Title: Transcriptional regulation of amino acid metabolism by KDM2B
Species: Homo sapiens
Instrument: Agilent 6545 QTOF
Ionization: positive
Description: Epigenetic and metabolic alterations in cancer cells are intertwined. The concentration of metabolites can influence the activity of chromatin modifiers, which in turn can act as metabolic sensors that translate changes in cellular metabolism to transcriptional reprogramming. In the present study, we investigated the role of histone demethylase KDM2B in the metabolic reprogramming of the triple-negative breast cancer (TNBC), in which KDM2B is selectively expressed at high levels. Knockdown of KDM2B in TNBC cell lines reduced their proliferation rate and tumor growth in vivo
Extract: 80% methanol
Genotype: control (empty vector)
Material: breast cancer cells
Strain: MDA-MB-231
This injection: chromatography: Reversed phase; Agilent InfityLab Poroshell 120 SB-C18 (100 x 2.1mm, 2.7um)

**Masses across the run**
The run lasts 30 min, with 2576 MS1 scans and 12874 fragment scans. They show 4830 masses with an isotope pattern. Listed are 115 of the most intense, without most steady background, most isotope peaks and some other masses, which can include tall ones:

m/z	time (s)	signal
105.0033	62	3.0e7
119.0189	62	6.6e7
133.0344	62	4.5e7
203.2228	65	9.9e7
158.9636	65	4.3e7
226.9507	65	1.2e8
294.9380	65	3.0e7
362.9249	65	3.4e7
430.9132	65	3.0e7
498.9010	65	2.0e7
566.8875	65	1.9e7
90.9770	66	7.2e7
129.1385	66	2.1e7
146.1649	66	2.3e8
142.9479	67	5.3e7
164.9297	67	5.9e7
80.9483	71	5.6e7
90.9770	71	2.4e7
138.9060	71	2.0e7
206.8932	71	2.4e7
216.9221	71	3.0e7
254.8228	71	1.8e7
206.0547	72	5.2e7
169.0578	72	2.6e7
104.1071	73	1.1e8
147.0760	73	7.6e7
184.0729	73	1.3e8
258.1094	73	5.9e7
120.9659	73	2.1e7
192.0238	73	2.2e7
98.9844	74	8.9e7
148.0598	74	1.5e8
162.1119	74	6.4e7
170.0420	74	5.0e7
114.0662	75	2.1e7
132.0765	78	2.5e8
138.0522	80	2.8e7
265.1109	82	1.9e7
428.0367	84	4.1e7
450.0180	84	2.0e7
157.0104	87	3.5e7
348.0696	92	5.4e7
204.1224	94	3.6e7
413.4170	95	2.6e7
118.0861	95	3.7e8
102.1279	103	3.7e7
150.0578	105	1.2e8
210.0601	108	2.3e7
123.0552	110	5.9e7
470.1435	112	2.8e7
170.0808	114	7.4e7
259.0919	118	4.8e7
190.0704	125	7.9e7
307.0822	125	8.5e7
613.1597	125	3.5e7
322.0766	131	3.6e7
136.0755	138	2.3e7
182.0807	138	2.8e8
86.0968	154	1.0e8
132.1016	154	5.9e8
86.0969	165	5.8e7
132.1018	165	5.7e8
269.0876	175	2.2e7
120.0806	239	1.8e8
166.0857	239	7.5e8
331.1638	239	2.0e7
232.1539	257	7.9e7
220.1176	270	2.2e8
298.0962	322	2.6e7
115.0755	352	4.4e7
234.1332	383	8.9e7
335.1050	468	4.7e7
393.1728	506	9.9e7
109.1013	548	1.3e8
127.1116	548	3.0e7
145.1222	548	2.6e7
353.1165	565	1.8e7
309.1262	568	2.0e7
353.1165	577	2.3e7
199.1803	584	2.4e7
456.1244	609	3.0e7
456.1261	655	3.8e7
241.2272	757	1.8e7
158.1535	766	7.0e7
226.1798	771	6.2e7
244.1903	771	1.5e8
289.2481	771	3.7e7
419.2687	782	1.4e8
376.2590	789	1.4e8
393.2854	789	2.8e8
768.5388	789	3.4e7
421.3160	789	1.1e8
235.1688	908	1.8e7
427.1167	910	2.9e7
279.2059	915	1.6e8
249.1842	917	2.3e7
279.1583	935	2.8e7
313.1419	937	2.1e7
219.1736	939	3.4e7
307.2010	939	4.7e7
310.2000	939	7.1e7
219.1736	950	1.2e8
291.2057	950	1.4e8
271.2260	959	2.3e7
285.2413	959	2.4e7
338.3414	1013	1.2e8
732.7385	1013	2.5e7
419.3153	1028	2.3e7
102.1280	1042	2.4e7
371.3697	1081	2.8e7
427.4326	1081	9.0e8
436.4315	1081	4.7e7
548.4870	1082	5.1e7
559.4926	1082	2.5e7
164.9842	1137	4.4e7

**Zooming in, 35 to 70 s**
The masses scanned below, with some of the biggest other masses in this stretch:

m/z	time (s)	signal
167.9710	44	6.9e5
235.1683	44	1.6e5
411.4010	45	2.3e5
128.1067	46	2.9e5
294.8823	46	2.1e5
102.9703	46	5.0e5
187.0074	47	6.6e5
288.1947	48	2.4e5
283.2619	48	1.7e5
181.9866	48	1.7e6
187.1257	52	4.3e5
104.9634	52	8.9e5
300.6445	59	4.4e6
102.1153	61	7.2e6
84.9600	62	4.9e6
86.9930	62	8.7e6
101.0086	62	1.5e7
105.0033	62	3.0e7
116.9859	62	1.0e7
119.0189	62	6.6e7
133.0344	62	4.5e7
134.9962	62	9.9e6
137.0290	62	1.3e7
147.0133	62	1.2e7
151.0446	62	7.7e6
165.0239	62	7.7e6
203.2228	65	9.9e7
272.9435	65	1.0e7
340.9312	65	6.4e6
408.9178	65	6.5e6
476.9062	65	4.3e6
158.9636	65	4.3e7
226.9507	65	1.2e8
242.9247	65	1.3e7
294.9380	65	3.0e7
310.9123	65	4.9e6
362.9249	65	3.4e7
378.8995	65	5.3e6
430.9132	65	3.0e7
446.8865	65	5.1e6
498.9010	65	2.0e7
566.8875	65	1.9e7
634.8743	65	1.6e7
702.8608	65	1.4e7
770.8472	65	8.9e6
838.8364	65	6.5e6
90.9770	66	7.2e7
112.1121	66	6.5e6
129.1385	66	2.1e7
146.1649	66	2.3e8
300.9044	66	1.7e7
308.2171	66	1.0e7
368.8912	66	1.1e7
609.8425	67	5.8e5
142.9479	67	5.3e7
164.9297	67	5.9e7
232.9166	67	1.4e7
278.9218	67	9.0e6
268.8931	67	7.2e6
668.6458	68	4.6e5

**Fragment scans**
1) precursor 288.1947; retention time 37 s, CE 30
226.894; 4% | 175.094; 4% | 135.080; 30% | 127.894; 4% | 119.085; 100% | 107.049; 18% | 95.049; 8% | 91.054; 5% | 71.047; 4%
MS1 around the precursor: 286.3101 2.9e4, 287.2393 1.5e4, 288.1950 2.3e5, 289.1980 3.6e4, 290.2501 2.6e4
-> Likely formula C18H22O2 ([M+NH4]+, ion C18H26NO2+). (p = 0.98). Likely class: Benzene and substituted derivatives.
Candidates for C18H22O2 [M+NH4]+, with the chance of each: 0.10 Dicumyl peroxide, CC(C)(OOC(C)(C)c1ccccc1)c1ccccc1; 0.90 not listed
Peaks: m/z 135.080 C9H11O+; m/z 119.085 C9H11+; m/z 107.049 C7H7O+; m/z 95.049 C6H7O+; m/z 91.054 C7H7+

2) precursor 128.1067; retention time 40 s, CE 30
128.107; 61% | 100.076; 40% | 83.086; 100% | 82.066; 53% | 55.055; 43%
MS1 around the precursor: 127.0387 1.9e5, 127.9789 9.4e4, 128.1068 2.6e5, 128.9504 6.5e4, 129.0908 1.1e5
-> Composition C7H14NO+; not identified further. (p = 1.00).
Candidates for C7H13NO [M+H]+, with the chance of each: 0.21 N-Cyclohexylformamide, O=CNC1CCCCC1; 0.79 not listed
Peaks: m/z 128.107 C7H14NO+ (precursor); m/z 100.076 C5H10NO+; m/z 83.086 C6H11+; m/z 82.066 C5H8N+; m/z 55.055 C4H7+

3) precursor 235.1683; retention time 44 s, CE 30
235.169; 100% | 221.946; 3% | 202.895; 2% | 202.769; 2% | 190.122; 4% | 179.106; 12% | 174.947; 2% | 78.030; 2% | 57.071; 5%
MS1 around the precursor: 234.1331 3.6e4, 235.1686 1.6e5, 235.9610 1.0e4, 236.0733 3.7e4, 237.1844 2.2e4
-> Likely formula C15H22O2 ([M+H]+, ion C15H23O2+). (p = 0.93).
Candidates for C15H22O2 [M+H]+, with the chance of each: 0.33 3,5-Ditert-butyl-4-hydroxybenzaldehyde, CC(C)(C)c1cc(C=O)cc(C(C)(C)C)c1O; 0.06 3,5-Di-tert-butylsalicylaldehyde, CC(C)(C)c1cc(C=O)c(O)c(C(C)(C)C)c1; 0.61 not listed
Peaks: m/z 235.169 C15H23O2+ (precursor); m/z 179.106 C11H15O2+; m/z 57.071 C4H9+

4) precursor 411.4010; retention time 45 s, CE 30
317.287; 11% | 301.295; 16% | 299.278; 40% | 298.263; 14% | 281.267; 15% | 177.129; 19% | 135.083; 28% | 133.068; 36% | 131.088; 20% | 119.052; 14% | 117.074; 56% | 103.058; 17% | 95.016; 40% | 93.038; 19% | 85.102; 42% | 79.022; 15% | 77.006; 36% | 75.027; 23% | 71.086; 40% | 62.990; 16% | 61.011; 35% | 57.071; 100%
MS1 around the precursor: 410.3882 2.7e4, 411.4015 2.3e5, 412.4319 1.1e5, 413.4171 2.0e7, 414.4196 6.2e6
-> By mass alone: 71.086 C5H11+, 57.071 C4H9+.

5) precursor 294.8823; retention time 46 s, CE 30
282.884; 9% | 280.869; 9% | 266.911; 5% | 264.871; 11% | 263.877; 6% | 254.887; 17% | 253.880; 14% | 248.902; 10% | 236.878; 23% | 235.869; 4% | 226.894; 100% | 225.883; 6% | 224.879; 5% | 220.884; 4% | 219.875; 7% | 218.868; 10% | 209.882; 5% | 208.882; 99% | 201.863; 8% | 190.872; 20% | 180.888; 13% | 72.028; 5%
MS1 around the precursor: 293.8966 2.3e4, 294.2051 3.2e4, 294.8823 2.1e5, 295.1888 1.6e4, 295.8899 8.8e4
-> Reads as inorganic or metal-containing ion. (p = 0.80)

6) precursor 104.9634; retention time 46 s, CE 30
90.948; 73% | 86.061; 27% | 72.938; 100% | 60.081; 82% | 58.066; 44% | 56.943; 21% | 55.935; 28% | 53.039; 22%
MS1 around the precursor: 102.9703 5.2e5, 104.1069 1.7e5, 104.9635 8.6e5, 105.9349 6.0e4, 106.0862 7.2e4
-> Reads as iron adduct ion (FeCH5O2+). (p = 0.97)

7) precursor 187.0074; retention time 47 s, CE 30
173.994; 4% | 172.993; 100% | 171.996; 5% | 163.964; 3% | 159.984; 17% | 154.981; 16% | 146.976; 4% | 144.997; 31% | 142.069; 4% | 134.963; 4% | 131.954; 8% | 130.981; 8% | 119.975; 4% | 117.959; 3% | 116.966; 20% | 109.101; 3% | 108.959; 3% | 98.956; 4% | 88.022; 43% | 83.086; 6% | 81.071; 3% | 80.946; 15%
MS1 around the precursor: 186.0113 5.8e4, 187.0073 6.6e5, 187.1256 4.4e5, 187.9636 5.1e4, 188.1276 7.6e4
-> Neutral losses: CH4O to 154.981, C2H2O to 144.997.

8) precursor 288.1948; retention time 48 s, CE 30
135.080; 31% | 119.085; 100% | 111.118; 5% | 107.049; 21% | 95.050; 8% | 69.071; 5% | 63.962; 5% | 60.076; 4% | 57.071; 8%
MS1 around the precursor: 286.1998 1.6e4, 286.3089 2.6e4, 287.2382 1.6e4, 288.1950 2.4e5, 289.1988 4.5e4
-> Likely formula C18H22O2 ([M+NH4]+, ion C18H26NO2+). (p = 0.96).
Candidates for C18H22O2 [M+NH4]+, with the chance of each: 0.10 Dicumyl peroxide, CC(C)(OOC(C)(C)c1ccccc1)c1ccccc1; 0.90 not listed
Peaks: m/z 135.080 C9H11O+; m/z 119.085 C9H11+; m/z 111.118 C8H15+; m/z 107.049 C7H7O+; m/z 95.050 C6H7O+; m/z 69.071 C5H9+; m/z 57.071 C4H9+

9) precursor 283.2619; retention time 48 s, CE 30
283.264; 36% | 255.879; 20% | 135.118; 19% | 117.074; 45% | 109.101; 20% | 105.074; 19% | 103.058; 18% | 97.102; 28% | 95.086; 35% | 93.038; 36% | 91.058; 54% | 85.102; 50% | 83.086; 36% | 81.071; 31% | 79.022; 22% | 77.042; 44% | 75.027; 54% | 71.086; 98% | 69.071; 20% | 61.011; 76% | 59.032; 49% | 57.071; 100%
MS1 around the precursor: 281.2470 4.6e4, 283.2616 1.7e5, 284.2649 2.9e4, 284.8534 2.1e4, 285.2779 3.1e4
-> Composition C18H35O2+; not identified further.

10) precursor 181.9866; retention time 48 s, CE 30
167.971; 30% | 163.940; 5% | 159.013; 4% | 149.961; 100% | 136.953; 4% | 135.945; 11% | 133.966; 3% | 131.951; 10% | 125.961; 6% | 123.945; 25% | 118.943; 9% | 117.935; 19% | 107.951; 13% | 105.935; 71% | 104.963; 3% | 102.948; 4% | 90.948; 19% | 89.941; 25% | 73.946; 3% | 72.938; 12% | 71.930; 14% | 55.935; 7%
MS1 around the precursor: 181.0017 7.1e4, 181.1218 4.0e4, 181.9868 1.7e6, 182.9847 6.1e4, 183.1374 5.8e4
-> Reads as inorganic or metal-containing ion. (p = 0.80)

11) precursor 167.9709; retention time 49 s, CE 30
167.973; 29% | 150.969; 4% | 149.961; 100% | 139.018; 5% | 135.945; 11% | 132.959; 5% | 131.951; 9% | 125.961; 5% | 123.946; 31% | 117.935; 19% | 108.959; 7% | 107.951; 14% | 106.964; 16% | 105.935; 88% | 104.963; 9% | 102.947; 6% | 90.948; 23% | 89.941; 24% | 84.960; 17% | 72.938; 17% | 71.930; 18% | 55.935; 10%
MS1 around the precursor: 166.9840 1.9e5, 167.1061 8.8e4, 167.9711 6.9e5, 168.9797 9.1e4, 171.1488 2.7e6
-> Reads as inorganic or metal-containing ion. (p = 0.80)

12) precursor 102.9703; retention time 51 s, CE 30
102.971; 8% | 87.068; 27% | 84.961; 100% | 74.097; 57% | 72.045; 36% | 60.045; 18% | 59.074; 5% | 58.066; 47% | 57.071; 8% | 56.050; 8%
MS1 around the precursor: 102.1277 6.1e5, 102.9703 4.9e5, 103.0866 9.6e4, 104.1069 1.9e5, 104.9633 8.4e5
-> Neutral losses: H2O to 84.961.

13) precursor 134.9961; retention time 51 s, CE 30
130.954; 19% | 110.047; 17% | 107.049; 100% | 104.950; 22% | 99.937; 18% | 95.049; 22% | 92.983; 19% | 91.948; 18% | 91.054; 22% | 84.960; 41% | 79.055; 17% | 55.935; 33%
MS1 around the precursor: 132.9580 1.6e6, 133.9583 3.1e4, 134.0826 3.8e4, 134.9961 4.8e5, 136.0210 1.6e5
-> Reads as inorganic or metal-containing ion. This scan alone may not settle the call. (p = 0.78)

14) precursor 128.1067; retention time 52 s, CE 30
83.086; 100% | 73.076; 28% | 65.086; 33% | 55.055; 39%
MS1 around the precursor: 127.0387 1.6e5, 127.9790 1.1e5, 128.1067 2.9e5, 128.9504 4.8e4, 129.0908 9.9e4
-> Composition C7H14NO+; not identified further. (p = 1.00).
Peaks: m/z 83.086 C6H11+; m/z 55.055 C4H7+

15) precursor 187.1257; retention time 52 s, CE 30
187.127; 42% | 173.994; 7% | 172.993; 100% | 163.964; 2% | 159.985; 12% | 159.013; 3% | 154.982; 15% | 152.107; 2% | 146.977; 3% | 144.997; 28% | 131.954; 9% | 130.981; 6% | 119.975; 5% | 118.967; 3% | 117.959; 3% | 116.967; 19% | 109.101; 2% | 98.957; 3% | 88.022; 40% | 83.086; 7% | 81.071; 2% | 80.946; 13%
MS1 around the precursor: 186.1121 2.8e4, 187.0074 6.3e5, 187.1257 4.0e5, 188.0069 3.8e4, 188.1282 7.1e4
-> Likely formula C9H18N2S ([M+H]+, ion C9H19N2S+). Some main peaks are unassigned, so the spectrum may be mixed. The spectrum may be mixed.

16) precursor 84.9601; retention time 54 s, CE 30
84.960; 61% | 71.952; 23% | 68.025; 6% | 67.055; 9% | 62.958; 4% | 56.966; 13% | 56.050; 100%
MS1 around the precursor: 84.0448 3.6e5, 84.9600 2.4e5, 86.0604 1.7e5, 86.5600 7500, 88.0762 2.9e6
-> Neutral losses: CO to 56.966.

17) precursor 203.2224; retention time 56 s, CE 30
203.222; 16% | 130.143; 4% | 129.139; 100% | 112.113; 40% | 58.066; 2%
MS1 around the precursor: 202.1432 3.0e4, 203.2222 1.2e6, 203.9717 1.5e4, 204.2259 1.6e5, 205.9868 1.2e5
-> [M+H]+ of Spermine (C10H26N4); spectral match. NCCCNCCCCNCCCN.
Peaks: m/z 203.222 C10H27N4+ (precursor); m/z 129.139 C7H17N2+ from *CCCCNCCCN; m/z 58.066 C3H8N+

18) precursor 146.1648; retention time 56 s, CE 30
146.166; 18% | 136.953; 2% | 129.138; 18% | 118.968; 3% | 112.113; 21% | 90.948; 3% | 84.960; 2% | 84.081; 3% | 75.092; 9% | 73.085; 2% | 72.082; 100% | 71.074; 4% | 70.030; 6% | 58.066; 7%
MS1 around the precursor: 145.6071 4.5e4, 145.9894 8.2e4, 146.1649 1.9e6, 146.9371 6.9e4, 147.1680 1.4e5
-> C7H19N3, seen as [M+H]+; assigned to spermidine, NCCCCNCCCN. (p = 0.92). Likely class: Organonitrogen compounds.
Candidates for C7H19N3 [M+H]+, with the chance of each: 0.92 spermidine, NCCCCNCCCN; 0.08 not listed
Peaks: m/z 146.166 C7H20N3+ (precursor); m/z 129.138 C7H17N2+; m/z 75.092 C3H11N2+; m/z 72.082 C4H10N+ from *CCCCN; m/z 58.066 C3H8N+

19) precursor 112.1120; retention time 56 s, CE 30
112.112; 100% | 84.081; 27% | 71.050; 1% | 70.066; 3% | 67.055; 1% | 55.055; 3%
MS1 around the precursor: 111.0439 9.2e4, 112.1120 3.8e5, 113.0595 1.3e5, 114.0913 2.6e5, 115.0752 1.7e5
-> Composition C7H14N+; not identified further. Possibly formed in the source. (p = 1.00).
Peaks: m/z 112.112 C7H14N+ (precursor); m/z 84.081 C5H10N+; m/z 70.066 C4H8N+; m/z 67.055 C5H7+; m/z 55.055 C4H7+

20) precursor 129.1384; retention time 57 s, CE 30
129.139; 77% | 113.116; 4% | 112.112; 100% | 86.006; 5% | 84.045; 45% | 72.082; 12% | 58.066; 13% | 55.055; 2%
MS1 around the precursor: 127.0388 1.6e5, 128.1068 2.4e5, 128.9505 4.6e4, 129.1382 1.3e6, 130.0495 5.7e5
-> Comes out with scan 17, whose fragments include this mass, so it may be a piece broken off in the ion source. Going by this scan only: Composition C7H17N2+; not identified further. Possibly formed in the source. (p = 1.00).
Peaks: m/z 129.139 C7H17N2+ (precursor); m/z 112.112 C7H14N+; m/z 72.082 C4H10N+; m/z 58.066 C3H8N+

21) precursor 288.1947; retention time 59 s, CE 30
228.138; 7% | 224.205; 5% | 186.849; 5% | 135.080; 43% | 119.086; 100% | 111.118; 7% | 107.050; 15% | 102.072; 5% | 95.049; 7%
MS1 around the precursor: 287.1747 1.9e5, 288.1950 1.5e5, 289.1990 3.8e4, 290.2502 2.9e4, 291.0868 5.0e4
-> Likely formula C18H22O2 ([M+NH4]+, ion C18H26NO2+). (p = 0.96).
Candidates for C18H22O2 [M+NH4]+, with the chance of each: 0.10 Dicumyl peroxide, CC(C)(OOC(C)(C)c1ccccc1)c1ccccc1; 0.90 not listed
Peaks: m/z 135.080 C9H11O+; m/z 119.086 C9H11+; m/z 111.118 C8H15+; m/z 107.050 C7H7O+; m/z 95.049 C6H7O+

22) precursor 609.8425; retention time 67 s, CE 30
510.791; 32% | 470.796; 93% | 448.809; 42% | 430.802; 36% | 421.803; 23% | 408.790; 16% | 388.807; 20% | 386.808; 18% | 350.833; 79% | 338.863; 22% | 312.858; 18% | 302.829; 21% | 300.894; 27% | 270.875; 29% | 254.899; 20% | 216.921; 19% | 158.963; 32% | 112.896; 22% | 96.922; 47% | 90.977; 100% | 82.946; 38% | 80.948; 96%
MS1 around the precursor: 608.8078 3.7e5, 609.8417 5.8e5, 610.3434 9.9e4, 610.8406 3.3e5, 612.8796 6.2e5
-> Reads as inorganic or metal-containing ion. (p = 0.80)

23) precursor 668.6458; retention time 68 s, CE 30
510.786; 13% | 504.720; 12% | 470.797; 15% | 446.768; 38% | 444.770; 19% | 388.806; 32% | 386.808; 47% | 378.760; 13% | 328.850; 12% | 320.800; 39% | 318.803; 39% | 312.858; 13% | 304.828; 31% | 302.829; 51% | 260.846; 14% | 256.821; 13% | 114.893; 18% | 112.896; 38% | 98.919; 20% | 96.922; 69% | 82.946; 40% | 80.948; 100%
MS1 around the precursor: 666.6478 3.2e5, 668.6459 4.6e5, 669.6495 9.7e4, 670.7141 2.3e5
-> Reads as inorganic or metal-containing ion. (p = 0.65)

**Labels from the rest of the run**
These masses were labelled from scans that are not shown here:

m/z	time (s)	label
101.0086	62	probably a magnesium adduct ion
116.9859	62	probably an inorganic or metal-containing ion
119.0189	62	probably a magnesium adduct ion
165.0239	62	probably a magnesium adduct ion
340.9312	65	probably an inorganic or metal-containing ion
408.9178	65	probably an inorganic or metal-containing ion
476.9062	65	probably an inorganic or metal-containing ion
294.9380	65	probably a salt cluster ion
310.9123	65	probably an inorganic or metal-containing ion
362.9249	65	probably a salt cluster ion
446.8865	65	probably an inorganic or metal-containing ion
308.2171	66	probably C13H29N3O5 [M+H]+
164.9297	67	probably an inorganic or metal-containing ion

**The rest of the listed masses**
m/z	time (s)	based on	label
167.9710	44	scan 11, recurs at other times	probably an inorganic or metal-containing ion (perhaps background, or a peak's tail)
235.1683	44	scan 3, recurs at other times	probably C15H22O2 [M+H]+ (perhaps background, or a peak's tail)
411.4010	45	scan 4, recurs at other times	unlabelled (perhaps background, or a peak's tail)
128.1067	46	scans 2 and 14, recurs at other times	C7H14NO+ (perhaps background, or a peak's tail)
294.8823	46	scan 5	probably an inorganic or metal-containing ion
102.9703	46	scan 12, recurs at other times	unlabelled (perhaps background, or a peak's tail)
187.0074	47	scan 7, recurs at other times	unlabelled (perhaps background, or a peak's tail)
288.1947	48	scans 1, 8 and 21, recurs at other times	probably C18H22O2 [M+NH4]+ (perhaps background, or a peak's tail)
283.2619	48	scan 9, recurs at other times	probably C18H35O2+ (perhaps background, or a peak's tail)
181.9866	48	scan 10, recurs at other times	probably an inorganic or metal-containing ion (perhaps background, or a peak's tail)
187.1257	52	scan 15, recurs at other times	probably C9H18N2S [M+H]+ (the spectrum may be mixed) (perhaps background, or a peak's tail)
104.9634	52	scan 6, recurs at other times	probably an iron adduct ion (perhaps background, or a peak's tail)
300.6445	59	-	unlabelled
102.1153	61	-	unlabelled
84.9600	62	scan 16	unlabelled
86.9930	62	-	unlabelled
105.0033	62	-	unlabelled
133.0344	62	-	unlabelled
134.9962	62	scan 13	probably an inorganic or metal-containing ion
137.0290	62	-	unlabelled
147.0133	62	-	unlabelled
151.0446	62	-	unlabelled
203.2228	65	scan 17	putatively Spermine, C10H26N4 [M+H]+
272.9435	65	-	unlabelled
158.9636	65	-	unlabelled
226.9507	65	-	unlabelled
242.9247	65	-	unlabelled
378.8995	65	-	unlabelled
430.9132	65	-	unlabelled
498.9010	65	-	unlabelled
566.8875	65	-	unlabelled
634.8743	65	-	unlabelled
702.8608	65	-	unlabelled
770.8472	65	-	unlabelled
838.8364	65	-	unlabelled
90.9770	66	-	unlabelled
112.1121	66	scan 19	C7H14N+
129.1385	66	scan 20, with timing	probably [M+H-NH3]+ of the molecule that gives 146.1649 (spermidine)
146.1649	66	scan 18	spermidine, C7H19N3 [M+H]+
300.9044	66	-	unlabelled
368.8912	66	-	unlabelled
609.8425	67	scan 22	probably an inorganic or metal-containing ion
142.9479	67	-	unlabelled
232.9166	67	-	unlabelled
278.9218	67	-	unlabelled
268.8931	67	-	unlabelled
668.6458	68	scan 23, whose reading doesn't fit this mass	unlabelled

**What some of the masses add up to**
- At 66 s, 2 masses probably come from one molecule, spermidine (C7H19N3): 146.1649 [M+H]+ and 129.1385 [M+H-NH3]+.